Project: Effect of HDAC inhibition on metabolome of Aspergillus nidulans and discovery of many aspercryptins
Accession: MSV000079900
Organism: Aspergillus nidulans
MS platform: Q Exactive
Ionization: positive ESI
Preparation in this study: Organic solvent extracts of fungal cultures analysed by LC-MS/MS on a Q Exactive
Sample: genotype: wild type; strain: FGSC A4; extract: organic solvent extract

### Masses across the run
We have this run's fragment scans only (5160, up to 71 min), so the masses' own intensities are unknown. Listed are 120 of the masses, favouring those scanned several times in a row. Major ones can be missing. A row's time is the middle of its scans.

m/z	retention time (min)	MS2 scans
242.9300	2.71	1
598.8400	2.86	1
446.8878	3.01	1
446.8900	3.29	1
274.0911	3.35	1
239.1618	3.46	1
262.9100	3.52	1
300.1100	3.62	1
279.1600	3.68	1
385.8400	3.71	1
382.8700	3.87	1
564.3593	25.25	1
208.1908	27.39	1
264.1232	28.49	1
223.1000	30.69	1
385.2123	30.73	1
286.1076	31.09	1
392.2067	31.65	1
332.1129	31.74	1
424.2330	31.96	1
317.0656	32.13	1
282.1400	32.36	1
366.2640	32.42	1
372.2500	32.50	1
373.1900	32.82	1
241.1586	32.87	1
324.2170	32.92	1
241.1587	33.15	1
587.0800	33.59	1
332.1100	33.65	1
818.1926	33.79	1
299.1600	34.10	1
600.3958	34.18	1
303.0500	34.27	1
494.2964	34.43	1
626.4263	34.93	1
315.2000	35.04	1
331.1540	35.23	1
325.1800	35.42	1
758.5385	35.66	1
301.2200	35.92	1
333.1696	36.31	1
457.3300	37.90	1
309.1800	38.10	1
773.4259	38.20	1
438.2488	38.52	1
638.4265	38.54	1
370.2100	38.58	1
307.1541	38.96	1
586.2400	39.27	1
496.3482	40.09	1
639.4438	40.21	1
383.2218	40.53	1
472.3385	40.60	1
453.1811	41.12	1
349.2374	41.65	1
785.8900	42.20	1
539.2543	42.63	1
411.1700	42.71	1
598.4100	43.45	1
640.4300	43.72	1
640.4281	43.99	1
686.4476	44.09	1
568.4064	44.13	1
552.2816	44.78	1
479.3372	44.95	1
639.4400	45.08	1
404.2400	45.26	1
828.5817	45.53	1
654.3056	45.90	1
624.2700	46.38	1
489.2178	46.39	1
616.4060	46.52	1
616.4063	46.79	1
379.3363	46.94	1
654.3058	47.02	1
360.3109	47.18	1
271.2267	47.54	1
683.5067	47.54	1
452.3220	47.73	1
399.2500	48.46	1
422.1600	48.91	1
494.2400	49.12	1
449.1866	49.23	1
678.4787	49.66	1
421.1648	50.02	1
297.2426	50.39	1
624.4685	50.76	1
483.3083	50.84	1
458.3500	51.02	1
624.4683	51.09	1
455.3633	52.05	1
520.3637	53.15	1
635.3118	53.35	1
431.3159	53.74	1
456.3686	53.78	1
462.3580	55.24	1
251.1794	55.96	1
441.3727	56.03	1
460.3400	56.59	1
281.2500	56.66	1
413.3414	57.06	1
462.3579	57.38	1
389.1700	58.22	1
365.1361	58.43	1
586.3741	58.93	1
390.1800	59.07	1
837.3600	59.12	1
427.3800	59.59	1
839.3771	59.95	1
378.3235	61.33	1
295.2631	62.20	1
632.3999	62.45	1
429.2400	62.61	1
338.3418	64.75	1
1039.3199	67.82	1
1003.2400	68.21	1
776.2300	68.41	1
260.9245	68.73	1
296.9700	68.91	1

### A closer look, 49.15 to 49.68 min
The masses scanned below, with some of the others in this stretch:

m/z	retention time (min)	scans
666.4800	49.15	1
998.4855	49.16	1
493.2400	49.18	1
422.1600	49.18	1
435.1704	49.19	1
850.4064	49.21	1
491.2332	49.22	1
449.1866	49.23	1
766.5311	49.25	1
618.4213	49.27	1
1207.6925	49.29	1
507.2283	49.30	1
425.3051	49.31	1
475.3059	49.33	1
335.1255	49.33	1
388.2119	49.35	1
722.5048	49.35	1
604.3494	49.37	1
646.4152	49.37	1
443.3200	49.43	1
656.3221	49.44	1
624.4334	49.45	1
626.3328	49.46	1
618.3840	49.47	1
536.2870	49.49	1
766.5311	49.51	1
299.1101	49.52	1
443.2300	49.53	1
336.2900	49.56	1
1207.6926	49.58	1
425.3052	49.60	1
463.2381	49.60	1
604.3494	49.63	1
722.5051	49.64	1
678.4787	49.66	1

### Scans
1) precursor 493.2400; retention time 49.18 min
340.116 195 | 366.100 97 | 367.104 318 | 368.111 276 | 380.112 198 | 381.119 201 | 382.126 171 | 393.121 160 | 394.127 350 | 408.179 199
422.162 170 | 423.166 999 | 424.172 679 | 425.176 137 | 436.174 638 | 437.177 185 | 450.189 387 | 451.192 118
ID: Tentative composition C32H31N2O3+. What was isolated is the M+2 isotope of that ion.

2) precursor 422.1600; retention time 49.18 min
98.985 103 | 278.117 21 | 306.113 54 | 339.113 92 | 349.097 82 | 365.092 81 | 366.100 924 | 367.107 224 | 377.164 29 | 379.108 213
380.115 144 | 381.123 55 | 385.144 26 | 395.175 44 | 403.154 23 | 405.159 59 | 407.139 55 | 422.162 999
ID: Precursor loses C3H6 to 380.115. Tentative formulas, best first: C24H24NO6+, score 0.71. The first would be C24H23NO6 as [M+H]+. Assuming C24H24NO6+: fragment formulas: 380.115 C21H18NO6+, 366.100 C20H16NO6+, 306.113 C19H16NO3+. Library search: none.

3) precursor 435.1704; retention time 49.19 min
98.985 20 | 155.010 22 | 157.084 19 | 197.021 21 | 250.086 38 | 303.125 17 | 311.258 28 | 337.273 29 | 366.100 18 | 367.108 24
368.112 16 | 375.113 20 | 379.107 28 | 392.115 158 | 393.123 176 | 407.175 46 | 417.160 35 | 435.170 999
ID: Precursor loses H2O to 417.160, CO to 407.175, C4H8 to 379.107, C5H8 to 367.108. No confident formula. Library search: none.

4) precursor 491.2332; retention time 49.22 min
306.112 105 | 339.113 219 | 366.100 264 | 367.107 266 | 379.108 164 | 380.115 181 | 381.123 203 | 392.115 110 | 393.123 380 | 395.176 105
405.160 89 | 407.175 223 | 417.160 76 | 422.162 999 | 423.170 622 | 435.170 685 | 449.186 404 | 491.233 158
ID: The ion is C32H31N2O3+. Estimated probability 0.99. Class: Prenol lipids.
Assigned peaks:
  m/z 491.233 C32H31N2O3+ precursor
  m/z 449.186 C29H25N2O3+ (C3H6 lost)
  m/z 435.170 C28H23N2O3+ (C4H8 lost)
  m/z 422.162 C27H22N2O3+•
  m/z 417.160 C28H21N2O2+ (C4H10O lost)
  m/z 407.175 C27H23N2O2+ (C5H8O lost)
  m/z 405.160 C27H21N2O2+ (C5H10O lost)
  m/z 395.176 C26H23N2O2+ (C6H8O lost)
  m/z 393.123 C25H17N2O3+ (C7H14 lost)
  m/z 392.115 C25H16N2O3+•
  m/z 381.123 C24H17N2O3+
  m/z 380.115 C24H16N2O3+•
  m/z 379.108 C24H15N2O3+
  m/z 367.107 C23H15N2O3+
  m/z 366.100 C23H14N2O3+•
  m/z 339.113 C22H15N2O2+
  m/z 306.112 C19H16NO3+

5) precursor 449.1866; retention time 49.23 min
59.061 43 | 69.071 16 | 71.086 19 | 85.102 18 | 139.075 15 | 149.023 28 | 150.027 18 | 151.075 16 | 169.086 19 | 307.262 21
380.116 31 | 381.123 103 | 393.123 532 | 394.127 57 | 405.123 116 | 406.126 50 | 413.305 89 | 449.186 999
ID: Small ions: 59.061 C2H7N2+. Tentative formulas, best first: C29H25N2O3+, score 0.40. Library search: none.

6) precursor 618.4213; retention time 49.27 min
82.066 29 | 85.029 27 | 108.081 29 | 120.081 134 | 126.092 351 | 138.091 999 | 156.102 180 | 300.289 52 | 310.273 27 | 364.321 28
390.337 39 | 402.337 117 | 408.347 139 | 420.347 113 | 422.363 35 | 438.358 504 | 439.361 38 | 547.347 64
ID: Probably HexCer 26:2;O4, C32H59NO10, as [M+H]+. Estimated probability 0.83.
Assigned peaks:
  m/z 438.358 C26H48NO4+
  m/z 420.347 C26H46NO3+
  m/z 408.347 C25H46NO3+
  m/z 300.289 C18H38NO2+
  m/z 156.102 C8H14NO2+
  m/z 138.091 C8H12NO+
  m/z 126.092 C7H12NO+
  m/z 120.081 C8H10N+

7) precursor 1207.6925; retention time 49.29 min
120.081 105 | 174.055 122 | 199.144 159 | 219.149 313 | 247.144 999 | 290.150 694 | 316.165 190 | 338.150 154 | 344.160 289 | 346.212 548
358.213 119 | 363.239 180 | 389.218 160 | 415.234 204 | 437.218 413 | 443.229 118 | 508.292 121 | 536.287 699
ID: Tentative composition C68H91N10O10+. Estimated probability 0.83.
Assigned peaks:
  m/z 247.144 C14H19N2O2+
  m/z 219.149 C13H19N2O+
  m/z 199.144 C10H19N2O2+
  m/z 174.055 C10H8NO2+
  m/z 120.081 C8H10N+

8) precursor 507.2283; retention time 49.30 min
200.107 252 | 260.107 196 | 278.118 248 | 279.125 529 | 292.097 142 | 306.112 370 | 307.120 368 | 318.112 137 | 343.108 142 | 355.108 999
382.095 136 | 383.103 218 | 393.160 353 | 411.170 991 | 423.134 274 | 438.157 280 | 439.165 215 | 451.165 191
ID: C32H31N2O4+; most likely C32H30N2O4 as [M+H]+. No structure assigned. Estimated probability 0.99.
Assigned peaks:
  m/z 451.165 C28H23N2O4+ (C4H8 lost)
  m/z 438.157 C27H22N2O4+•
  m/z 423.134 C26H19N2O4+ (C6H12 lost)
  m/z 411.170 C26H23N2O3+ (C6H8O lost)
  m/z 393.160 C26H21N2O2+
  m/z 383.103 C23H15N2O4+
  m/z 382.095 C23H14N2O4+•
  m/z 355.108 C22H15N2O3+
  m/z 343.108 C21H15N2O3+
  m/z 318.112 C20H16NO3+
  m/z 307.120 C19H17NO3+•
  m/z 306.112 C19H16NO3+
  m/z 292.097 C18H14NO3+
  m/z 279.125 C18H17NO2+•
  m/z 278.118 C18H16NO2+
  m/z 260.107 C18H14NO+
  m/z 200.107 C13H14NO+

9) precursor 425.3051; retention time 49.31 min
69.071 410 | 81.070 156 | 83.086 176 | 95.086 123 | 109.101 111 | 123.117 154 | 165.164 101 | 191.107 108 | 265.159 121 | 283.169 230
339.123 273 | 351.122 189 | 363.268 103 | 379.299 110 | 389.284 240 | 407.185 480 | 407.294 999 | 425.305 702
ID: Tentative composition C28H41O3+. Estimated probability 0.85.
Assigned peaks:
  m/z 425.305 C28H41O3+ precursor
  m/z 407.294 C28H39O2+ (H2O lost)
  m/z 389.284 C28H37O+ (2 H2O lost)
  m/z 379.299 C27H39O+ (CH2O2 lost)
  m/z 363.268 C26H35O+ (C2H6O2 lost)
  m/z 283.169 C19H23O2+
  m/z 265.159 C19H21O+
  m/z 191.107 C12H15O2+
  m/z 165.164 C12H21+
  m/z 123.117 C9H15+
  m/z 109.101 C8H13+
  m/z 95.086 C7H11+
  m/z 83.086 C6H11+
  m/z 81.070 C6H9+
  m/z 69.071 C5H9+

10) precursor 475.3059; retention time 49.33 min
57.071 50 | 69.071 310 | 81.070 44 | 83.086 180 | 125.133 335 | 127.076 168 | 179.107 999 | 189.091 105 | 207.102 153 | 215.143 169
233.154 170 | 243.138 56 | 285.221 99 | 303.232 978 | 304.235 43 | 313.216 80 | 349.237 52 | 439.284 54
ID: The ion is C28H43O6+. Estimated probability 0.94. Class: Prenol lipids.
Assigned peaks:
  m/z 439.284 C28H39O4+ (2 H2O lost)
  m/z 349.237 C21H33O4+
  m/z 313.216 C21H29O2+
  m/z 303.232 C20H31O2+
  m/z 285.221 C20H29O+
  m/z 243.138 C16H19O2+
  m/z 233.154 C15H21O2+
  m/z 215.143 C15H19O+
  m/z 207.102 C12H15O3+
  m/z 189.091 C12H13O2+
  m/z 179.107 C11H15O2+
  m/z 127.076 C7H11O2+
  m/z 125.133 C9H17+
  m/z 83.086 C6H11+
  m/z 81.070 C6H9+
  m/z 69.071 C5H9+
  m/z 57.071 C4H9+

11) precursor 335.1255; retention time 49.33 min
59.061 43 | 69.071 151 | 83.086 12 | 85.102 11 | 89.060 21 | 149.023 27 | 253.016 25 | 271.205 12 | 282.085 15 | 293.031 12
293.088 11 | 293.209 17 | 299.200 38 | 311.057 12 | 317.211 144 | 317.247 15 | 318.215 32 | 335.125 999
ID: Small ions: 89.060 C4H9O2+, 85.102 C6H13+, 83.086 C6H11+, 69.071 C5H9+, 59.061 C2H7N2+. No confident formula. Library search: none.

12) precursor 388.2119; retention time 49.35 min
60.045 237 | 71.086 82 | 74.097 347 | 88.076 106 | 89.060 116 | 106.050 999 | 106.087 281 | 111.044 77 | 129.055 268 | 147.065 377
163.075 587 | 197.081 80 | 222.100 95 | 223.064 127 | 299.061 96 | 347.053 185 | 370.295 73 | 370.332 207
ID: C22H30NO5+; most likely C22H29NO5 as [M+H]+. No structure assigned. A better scan would help confirm this. Estimated probability 0.73.
Assigned peaks:
  m/z 197.081 C10H13O4+
  m/z 163.075 C10H11O2+
  m/z 147.065 C6H11O4+
  m/z 129.055 C6H9O3+
  m/z 111.044 C6H7O2+
  m/z 106.087 C4H12NO2+
  m/z 106.050 C3H8NO3+
  m/z 88.076 C4H10NO+
  m/z 74.097 C4H12N+
  m/z 71.086 C5H11+
  m/z 60.045 C2H6NO+

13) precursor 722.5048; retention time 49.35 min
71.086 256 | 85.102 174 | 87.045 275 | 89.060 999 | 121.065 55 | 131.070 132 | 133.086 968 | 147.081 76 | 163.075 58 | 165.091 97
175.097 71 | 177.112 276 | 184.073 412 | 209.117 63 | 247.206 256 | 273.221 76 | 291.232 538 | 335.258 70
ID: Tentative formulas, best first: C37H72NO12+, score 0.61. Assuming C37H72NO12+: fragment formulas: 335.258 C21H35O3+, 291.232 C19H31O2+, 247.206 C17H27O+, 209.117 C12H17O3+, 177.112 C8H17O4+, 175.097 C8H15O4+, 165.091 C10H13O2+, 163.075 C10H11O2+, 147.081 C10H11O+, 133.086 C6H13O3+, 131.070 C6H11O3+, 121.065 C8H9O+, 89.060 C4H9O2+, 87.045 C4H7O2+, 85.102 C6H13+, 71.086 C5H11+. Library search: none.

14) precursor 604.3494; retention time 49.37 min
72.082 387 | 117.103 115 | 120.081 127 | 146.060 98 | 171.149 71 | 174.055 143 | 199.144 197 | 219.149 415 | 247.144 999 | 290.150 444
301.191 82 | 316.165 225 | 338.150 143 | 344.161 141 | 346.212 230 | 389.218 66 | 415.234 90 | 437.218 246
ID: Tentatively Nidulanin A, C=CC(C)(C)Nc1ccccc1C(=O)CC1NC(=O)C(C(C)C)NC(=O)C(C(C)C)NC(=O)C(Cc2ccccc2)NC1=O or a related isomer (C34H45N5O5, [M+H]+). Estimated probability 0.51. Class: Carboxylic acids and derivatives.
Assigned peaks:
  m/z 437.218 C24H29N4O4+
  m/z 415.234 C22H31N4O4+
  m/z 389.218 C20H29N4O4+
  m/z 346.212 C19H28N3O3+
  m/z 344.161 C18H22N3O4+
  m/z 338.150 C19H20N3O3+
  m/z 316.165 C17H22N3O3+
  m/z 290.150 C15H20N3O3+
  m/z 247.144 C14H19N2O2+
  m/z 219.149 C13H19N2O+
  m/z 199.144 C10H19N2O2+
  m/z 174.055 C10H8NO2+
  m/z 171.149 C9H19N2O+
  m/z 146.060 C9H8NO+
  m/z 120.081 C8H10N+
  m/z 117.103 C5H13N2O+
  m/z 72.082 C4H10N+
Structure candidates for C34H45N5O5 [M+H]+, most likely first:
  Nidulanin A, C=CC(C)(C)Nc1ccccc1C(=O)CC1NC(=O)C(C(C)C)NC(=O)C(C(C)C)NC(=O)C(Cc2ccccc2)NC1=O: 39%
  C=CC(C)(C)Nc1ccccc1C(=O)CC1NC(=O)C(Cc2ccccc2)NC(=O)C(C(C)C)NC(=O)C(C(C)C)NC1=O: 16%
  none of these: 45%

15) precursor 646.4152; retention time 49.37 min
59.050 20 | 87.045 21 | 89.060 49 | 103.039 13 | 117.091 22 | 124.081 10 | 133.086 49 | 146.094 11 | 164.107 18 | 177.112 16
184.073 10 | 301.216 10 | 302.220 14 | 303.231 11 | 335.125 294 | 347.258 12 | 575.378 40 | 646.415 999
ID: C32H57N5NaO7+; most likely C32H57N5O7 as [M+Na]+. No structure assigned. Estimated probability 0.89. Class: Peptidomimetics. Another ion of the same compound would help confirm this.
Assigned peaks:
  m/z 646.415 C32H57N5NaO7+ precursor
  m/z 575.378 C29H52N4NaO6+ (C3H5NO lost)
  m/z 347.258 C22H35O3+
  m/z 164.107 C10H14NO+
  m/z 117.091 C6H13O2+
  m/z 103.039 C4H7O3+
  m/z 87.045 C4H7O2+
  m/z 59.050 C3H7O+

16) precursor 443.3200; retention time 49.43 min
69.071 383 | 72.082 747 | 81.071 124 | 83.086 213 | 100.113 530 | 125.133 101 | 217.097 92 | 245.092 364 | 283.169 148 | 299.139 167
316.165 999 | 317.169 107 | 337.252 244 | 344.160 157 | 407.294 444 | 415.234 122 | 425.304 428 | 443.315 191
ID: Small ions: 125.133 C9H17+, 100.113 C6H14N+, 83.086 C6H11+, 81.071 C6H9+, 72.082 C4H10N+, 69.071 C5H9+. No confident formula. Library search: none.

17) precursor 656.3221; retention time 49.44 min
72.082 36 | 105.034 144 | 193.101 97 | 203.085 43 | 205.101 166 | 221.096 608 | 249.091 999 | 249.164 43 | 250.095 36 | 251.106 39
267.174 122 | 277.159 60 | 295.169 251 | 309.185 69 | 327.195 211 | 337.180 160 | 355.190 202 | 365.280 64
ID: Tentative formulas, best first: C39H46NO8+, score 0.41. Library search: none.

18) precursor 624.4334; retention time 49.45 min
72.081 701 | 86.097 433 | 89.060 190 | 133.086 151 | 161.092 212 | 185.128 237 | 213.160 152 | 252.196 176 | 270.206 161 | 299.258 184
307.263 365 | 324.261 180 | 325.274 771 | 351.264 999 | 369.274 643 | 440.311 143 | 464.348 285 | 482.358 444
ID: Tentatively emericellamide F, CCCCCCCCC(C)C1CC(=O)NCC(=O)NC(C(C)C)C(=O)NC(CC(C)C)C(=O)NC(C)C(=O)NC(C)C(=O)O1 or a related isomer (C32H57N5O7, [M+H]+). Estimated probability 0.51. Class: Peptidomimetics.
Assigned peaks:
  m/z 464.348 C26H46N3O4+
  m/z 440.311 C23H42N3O5+
  m/z 324.261 C13H34N5O4+
  m/z 213.160 C11H21N2O2+
  m/z 185.128 C9H17N2O2+
  m/z 161.092 C6H13N2O3+
  m/z 86.097 C5H12N+
  m/z 72.081 C4H10N+
Structure candidates for C32H57N5O7 [M+H]+, most likely first:
  emericellamide F, CCCCCCCCC(C)C1CC(=O)NCC(=O)NC(C(C)C)C(=O)NC(CC(C)C)C(=O)NC(C)C(=O)NC(C)C(=O)O1: 24%
  emericellamide E, CCCCCCCCCC1OC(=O)C(C)NC(=O)C(C)NC(=O)C(CC(C)C)NC(=O)C(C(C)C)NC(=O)CNC(=O)C1C: 11%
  none of these: 65%

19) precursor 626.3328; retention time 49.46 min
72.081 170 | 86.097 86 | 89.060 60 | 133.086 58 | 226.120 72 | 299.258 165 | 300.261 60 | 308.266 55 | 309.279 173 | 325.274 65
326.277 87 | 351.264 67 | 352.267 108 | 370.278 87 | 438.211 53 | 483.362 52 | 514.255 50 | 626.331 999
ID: Small ions: 133.086 C6H13O3+, 89.060 C4H9O2+, 86.097 C5H12N+, 72.081 C4H10N+. Often a marker: 133.086 (polyethylene glycol unit), 89.060 (polyethylene glycol unit), 86.097 (leucine or isoleucine immonium); isomers are possible. No confident formula. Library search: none.

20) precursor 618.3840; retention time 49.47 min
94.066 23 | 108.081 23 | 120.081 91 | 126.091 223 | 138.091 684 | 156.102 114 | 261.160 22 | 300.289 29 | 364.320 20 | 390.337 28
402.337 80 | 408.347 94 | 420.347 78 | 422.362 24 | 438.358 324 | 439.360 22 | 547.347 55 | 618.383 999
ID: Small ions: 126.091 C7H12NO+, 120.081 C8H10N+. No confident formula. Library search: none.

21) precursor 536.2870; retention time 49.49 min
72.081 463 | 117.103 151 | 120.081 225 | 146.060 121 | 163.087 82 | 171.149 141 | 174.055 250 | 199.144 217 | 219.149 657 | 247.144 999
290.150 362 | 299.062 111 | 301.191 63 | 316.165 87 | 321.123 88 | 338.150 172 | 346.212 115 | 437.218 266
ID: C29H38N5O5+; most likely C29H37N5O5 as [M+H]+. No structure assigned. Estimated probability 0.78.
Assigned peaks:
  m/z 437.218 C24H29N4O4+ (C5H9NO lost)
  m/z 346.212 C19H28N3O3+
  m/z 338.150 C19H20N3O3+
  m/z 321.123 C19H17N2O3+
  m/z 316.165 C17H22N3O3+
  m/z 290.150 C15H20N3O3+
  m/z 247.144 C14H19N2O2+
  m/z 219.149 C13H19N2O+
  m/z 199.144 C10H19N2O2+
  m/z 174.055 C10H8NO2+
  m/z 171.149 C9H19N2O+
  m/z 163.087 C9H11N2O+
  m/z 146.060 C9H8NO+
  m/z 120.081 C8H10N+
  m/z 117.103 C5H13N2O+
  m/z 72.081 C4H10N+

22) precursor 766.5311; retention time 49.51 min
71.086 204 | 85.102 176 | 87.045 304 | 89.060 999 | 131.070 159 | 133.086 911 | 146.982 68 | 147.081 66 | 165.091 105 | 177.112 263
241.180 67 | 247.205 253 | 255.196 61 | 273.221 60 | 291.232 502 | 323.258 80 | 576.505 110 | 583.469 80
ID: Tentatively CCCCCCCCCc1ccc(OCCOCCOCCOCCOCCOCCOCCOCCOCCOCCOCCOCCO)cc1 or a related isomer (C39H72O13, [M+NH4]+). Estimated probability 0.52.
Assigned peaks:
  m/z 323.258 C20H35O3+
  m/z 291.232 C19H31O2+
  m/z 273.221 C19H29O+
  m/z 255.196 C15H27O3+
  m/z 247.205 C17H27O+
  m/z 241.180 C14H25O3+
  m/z 177.112 C8H17O4+
  m/z 165.091 C10H13O2+
  m/z 147.081 C10H11O+
  m/z 133.086 C6H13O3+
  m/z 131.070 C6H11O3+
  m/z 89.060 C4H9O2+
  m/z 87.045 C4H7O2+
  m/z 85.102 C6H13+
  m/z 71.086 C5H11+
Structure candidates for C39H72O13 [M+NH4]+, most likely first:
  CCCCCCCCCc1ccc(OCCOCCOCCOCCOCCOCCOCCOCCOCCOCCOCCOCCO)cc1: 33%
  CCCCCCC(C)(C)c1ccc(OCCOCCOCCOCCOCCOCCOCCOCCOCCOCCOCCOCCO)cc1: 4%
  none of these: 63%

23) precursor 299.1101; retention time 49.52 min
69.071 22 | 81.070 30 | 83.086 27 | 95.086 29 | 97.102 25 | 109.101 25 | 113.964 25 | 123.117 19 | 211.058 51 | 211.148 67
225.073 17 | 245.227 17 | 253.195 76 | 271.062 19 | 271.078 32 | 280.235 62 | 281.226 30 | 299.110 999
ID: The ion is C12H20NaO7+. A better scan would help confirm this.

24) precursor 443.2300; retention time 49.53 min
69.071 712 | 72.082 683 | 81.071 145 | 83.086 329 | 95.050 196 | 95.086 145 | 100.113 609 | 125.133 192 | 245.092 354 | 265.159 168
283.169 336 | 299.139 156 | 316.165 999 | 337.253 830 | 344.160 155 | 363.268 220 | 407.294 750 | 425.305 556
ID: Small ions: 125.133 C9H17+, 100.113 C6H14N+, 95.086 C7H11+, 95.050 C6H7O+, 83.086 C6H11+, 81.071 C6H9+, 72.082 C4H10N+, 69.071 C5H9+. No confident formula. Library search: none.

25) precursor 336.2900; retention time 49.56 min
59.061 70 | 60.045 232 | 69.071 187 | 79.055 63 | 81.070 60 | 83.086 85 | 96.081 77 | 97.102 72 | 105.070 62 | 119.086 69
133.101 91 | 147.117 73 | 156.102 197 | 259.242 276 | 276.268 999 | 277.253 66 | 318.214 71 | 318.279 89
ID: The ion is C21H38NO2+. Estimated probability 1.00.
Assigned peaks:
  m/z 318.279 C21H36NO+ (H2O lost)
  m/z 277.253 C19H33O+ (C2H5NO lost)
  m/z 276.268 C19H34N+ (C2H4O2 lost)
  m/z 259.242 C19H31+ (C2H7NO2 lost)
  m/z 156.102 C8H14NO2+
  m/z 147.117 C11H15+
  m/z 133.101 C10H13+
  m/z 119.086 C9H11+
  m/z 105.070 C8H9+
  m/z 97.102 C7H13+
  m/z 96.081 C6H10N+
  m/z 83.086 C6H11+
  m/z 81.070 C6H9+
  m/z 79.055 C6H7+
  m/z 69.071 C5H9+
  m/z 60.045 C2H6NO+
Structure candidates for C21H39NO3 [M+H-H2O]+, most likely first:
  CCCCCCCCCCCCCC1=C(C(O)C(CO)NC(C)=O)C1: 13%
  none of these: 87%

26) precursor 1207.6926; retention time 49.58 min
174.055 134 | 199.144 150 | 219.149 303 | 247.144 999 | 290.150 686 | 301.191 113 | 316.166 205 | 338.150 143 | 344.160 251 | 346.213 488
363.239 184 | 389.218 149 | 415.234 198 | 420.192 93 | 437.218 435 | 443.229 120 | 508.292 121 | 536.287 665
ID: Tentative composition C68H91N10O10+. Estimated probability 0.83.
Assigned peaks:
  m/z 316.166 C17H22N3O3+
  m/z 301.191 C18H25N2O2+
  m/z 290.150 C15H20N3O3+
  m/z 247.144 C14H19N2O2+
  m/z 219.149 C13H19N2O+
  m/z 199.144 C10H19N2O2+
  m/z 174.055 C10H8NO2+

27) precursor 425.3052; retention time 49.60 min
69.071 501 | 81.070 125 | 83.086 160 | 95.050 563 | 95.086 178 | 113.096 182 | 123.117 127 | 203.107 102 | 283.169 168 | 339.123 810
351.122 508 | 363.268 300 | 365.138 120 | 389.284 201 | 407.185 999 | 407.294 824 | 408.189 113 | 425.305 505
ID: Tentative composition C28H41O3+. Estimated probability 0.85.
Assigned peaks:
  m/z 425.305 C28H41O3+ precursor
  m/z 407.294 C28H39O2+ (H2O lost)
  m/z 389.284 C28H37O+ (2 H2O lost)
  m/z 363.268 C26H35O+ (C2H6O2 lost)
  m/z 283.169 C19H23O2+
  m/z 203.107 C13H15O2+
  m/z 123.117 C9H15+
  m/z 113.096 C7H13O+
  m/z 95.086 C7H11+
  m/z 95.050 C6H7O+
  m/z 83.086 C6H11+
  m/z 81.070 C6H9+
  m/z 69.071 C5H9+

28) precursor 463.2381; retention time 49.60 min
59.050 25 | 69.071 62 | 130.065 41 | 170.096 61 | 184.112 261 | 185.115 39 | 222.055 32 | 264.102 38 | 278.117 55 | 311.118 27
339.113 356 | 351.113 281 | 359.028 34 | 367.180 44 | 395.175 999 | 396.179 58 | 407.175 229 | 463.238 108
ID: Precursor loses C4H8 to 407.175, C5H8 to 395.175. Tentative formulas, best first: C31H31N2O2+, score 0.55. The first would be C31H30N2O2 as [M+H]+. Assuming C31H31N2O2+: fragment formulas: 407.175 C27H23N2O2+, 395.175 C26H23N2O2+, 367.180 C25H23N2O+, 351.113 C23H15N2O2+, 339.113 C22H15N2O2+, 278.117 C18H16NO2+, 184.112 C13H14N+, 170.096 C12H12N+, 130.065 C9H8N+, 69.071 C5H9+. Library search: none.

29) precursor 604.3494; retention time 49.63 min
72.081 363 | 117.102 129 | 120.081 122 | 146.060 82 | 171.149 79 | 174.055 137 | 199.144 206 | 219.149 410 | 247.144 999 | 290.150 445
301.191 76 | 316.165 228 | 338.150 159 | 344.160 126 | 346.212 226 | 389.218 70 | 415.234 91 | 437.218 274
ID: Tentatively Nidulanin A, C=CC(C)(C)Nc1ccccc1C(=O)CC1NC(=O)C(C(C)C)NC(=O)C(C(C)C)NC(=O)C(Cc2ccccc2)NC1=O or a related isomer (C34H45N5O5, [M+H]+). Estimated probability 0.51. Class: Carboxylic acids and derivatives.
Assigned peaks:
  m/z 437.218 C24H29N4O4+
  m/z 415.234 C22H31N4O4+
  m/z 389.218 C20H29N4O4+
  m/z 346.212 C19H28N3O3+
  m/z 344.160 C18H22N3O4+
  m/z 338.150 C19H20N3O3+
  m/z 316.165 C17H22N3O3+
  m/z 290.150 C15H20N3O3+
  m/z 247.144 C14H19N2O2+
  m/z 219.149 C13H19N2O+
  m/z 199.144 C10H19N2O2+
  m/z 174.055 C10H8NO2+
  m/z 171.149 C9H19N2O+
  m/z 146.060 C9H8NO+
  m/z 120.081 C8H10N+
  m/z 117.102 C5H13N2O+
  m/z 72.081 C4H10N+
Structure candidates for C34H45N5O5 [M+H]+, most likely first:
  Nidulanin A, C=CC(C)(C)Nc1ccccc1C(=O)CC1NC(=O)C(C(C)C)NC(=O)C(C(C)C)NC(=O)C(Cc2ccccc2)NC1=O: 39%
  C=CC(C)(C)Nc1ccccc1C(=O)CC1NC(=O)C(Cc2ccccc2)NC(=O)C(C(C)C)NC(=O)C(C(C)C)NC1=O: 16%
  none of these: 45%

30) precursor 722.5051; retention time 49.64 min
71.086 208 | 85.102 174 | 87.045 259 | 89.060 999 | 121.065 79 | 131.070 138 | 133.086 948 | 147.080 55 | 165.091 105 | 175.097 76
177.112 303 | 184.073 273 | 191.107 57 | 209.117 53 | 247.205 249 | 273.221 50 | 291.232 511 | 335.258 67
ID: Tentatively CCCCCCCCCc1ccc(OCCOCCOCCOCCOCCOCCOCCOCCOCCOCCOCCO)cc1 or a related isomer (C37H68O12, [M+NH4]+). Estimated probability 0.52. Class: Phenol ethers.
Assigned peaks:
  m/z 335.258 C21H35O3+
  m/z 291.232 C19H31O2+
  m/z 273.221 C19H29O+
  m/z 247.205 C17H27O+
  m/z 209.117 C12H17O3+
  m/z 191.107 C12H15O2+
  m/z 177.112 C8H17O4+
  m/z 175.097 C8H15O4+
  m/z 165.091 C10H13O2+
  m/z 147.080 C10H11O+
  m/z 133.086 C6H13O3+
  m/z 131.070 C6H11O3+
  m/z 121.065 C8H9O+
  m/z 89.060 C4H9O2+
  m/z 87.045 C4H7O2+
  m/z 85.102 C6H13+
  m/z 71.086 C5H11+
Structure candidates for C37H68O12 [M+NH4]+, most likely first:
  CCCCCCCCCc1ccc(OCCOCCOCCOCCOCCOCCOCCOCCOCCOCCOCCO)cc1: 37%
  CCCCCCC(C)(C)c1ccc(OCCOCCOCCOCCOCCOCCOCCOCCOCCOCCOCCO)cc1: 11%
  CCC(C)CCC(CC)c1ccc(OCCOCCOCCOCCOCCOCCOCCOCCOCCOCCOCCO)cc1: 6%
  none of these: 46%

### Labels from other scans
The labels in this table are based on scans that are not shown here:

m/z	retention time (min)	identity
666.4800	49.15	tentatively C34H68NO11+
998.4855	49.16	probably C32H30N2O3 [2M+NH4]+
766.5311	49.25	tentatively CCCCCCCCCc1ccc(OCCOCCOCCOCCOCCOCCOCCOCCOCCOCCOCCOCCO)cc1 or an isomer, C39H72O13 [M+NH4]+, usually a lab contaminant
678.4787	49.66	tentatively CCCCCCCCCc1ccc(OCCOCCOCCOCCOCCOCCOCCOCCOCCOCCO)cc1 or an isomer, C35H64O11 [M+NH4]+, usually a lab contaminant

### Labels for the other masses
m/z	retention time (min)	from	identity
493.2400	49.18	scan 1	perhaps an isotope peak of C32H31N2O3+
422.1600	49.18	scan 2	unknown
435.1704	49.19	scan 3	unknown
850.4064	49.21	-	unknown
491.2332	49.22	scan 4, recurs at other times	C32H31N2O3+ (perhaps background, or a peak's tail)
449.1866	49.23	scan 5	unknown
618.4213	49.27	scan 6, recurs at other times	likely HexCer 26:2;O4, C32H59NO10 [M+H]+ (perhaps background, or a peak's tail)
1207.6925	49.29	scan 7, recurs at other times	tentatively C68H91N10O10+ (perhaps background, or a peak's tail)
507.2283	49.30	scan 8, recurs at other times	probably C32H30N2O4 [M+H]+ (perhaps background, or a peak's tail)
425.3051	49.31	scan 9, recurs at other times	tentatively C28H41O3+ (perhaps background, or a peak's tail)
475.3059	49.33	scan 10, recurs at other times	C28H43O6+ (perhaps background, or a peak's tail)
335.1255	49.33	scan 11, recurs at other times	unknown (perhaps background, or a peak's tail)
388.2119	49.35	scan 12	probably C22H29NO5 [M+H]+
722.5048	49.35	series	probably an ethoxylated polymer, in a series with steps of C2H4O
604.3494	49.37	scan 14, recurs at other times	tentatively Nidulanin A or an isomer, C34H45N5O5 [M+H]+ (perhaps background, or a peak's tail)
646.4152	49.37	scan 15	probably C32H57N5O7 [M+Na]+
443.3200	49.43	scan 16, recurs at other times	unknown (perhaps background, or a peak's tail)
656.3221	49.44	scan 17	unknown
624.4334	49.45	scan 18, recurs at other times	tentatively emericellamide F or an isomer, C32H57N5O7 [M+H]+ (perhaps background, or a peak's tail)
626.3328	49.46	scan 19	unknown
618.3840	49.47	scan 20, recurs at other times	unknown (perhaps background, or a peak's tail)
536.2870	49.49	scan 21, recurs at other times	probably C29H37N5O5 [M+H]+ (perhaps background, or a peak's tail)
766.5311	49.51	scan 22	tentatively CCCCCCCCCc1ccc(OCCOCCOCCOCCOCCOCCOCCOCCOCCOCCOCCOCCO)cc1 or an isomer, C39H72O13 [M+NH4]+, usually a lab contaminant
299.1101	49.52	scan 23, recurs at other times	probably C12H20NaO7+ (perhaps background, or a peak's tail)
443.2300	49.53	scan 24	unknown
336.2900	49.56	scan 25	C21H38NO2+
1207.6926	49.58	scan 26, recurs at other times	tentatively C68H91N10O10+ (perhaps background, or a peak's tail)
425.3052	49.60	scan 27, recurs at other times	tentatively C28H41O3+ (perhaps background, or a peak's tail)
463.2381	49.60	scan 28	unknown
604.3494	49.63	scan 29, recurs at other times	tentatively Nidulanin A or an isomer, C34H45N5O5 [M+H]+ (perhaps background, or a peak's tail)
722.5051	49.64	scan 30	tentatively CCCCCCCCCc1ccc(OCCOCCOCCOCCOCCOCCOCCOCCOCCOCCOCCO)cc1 or an isomer, C37H68O12 [M+NH4]+, usually a lab contaminant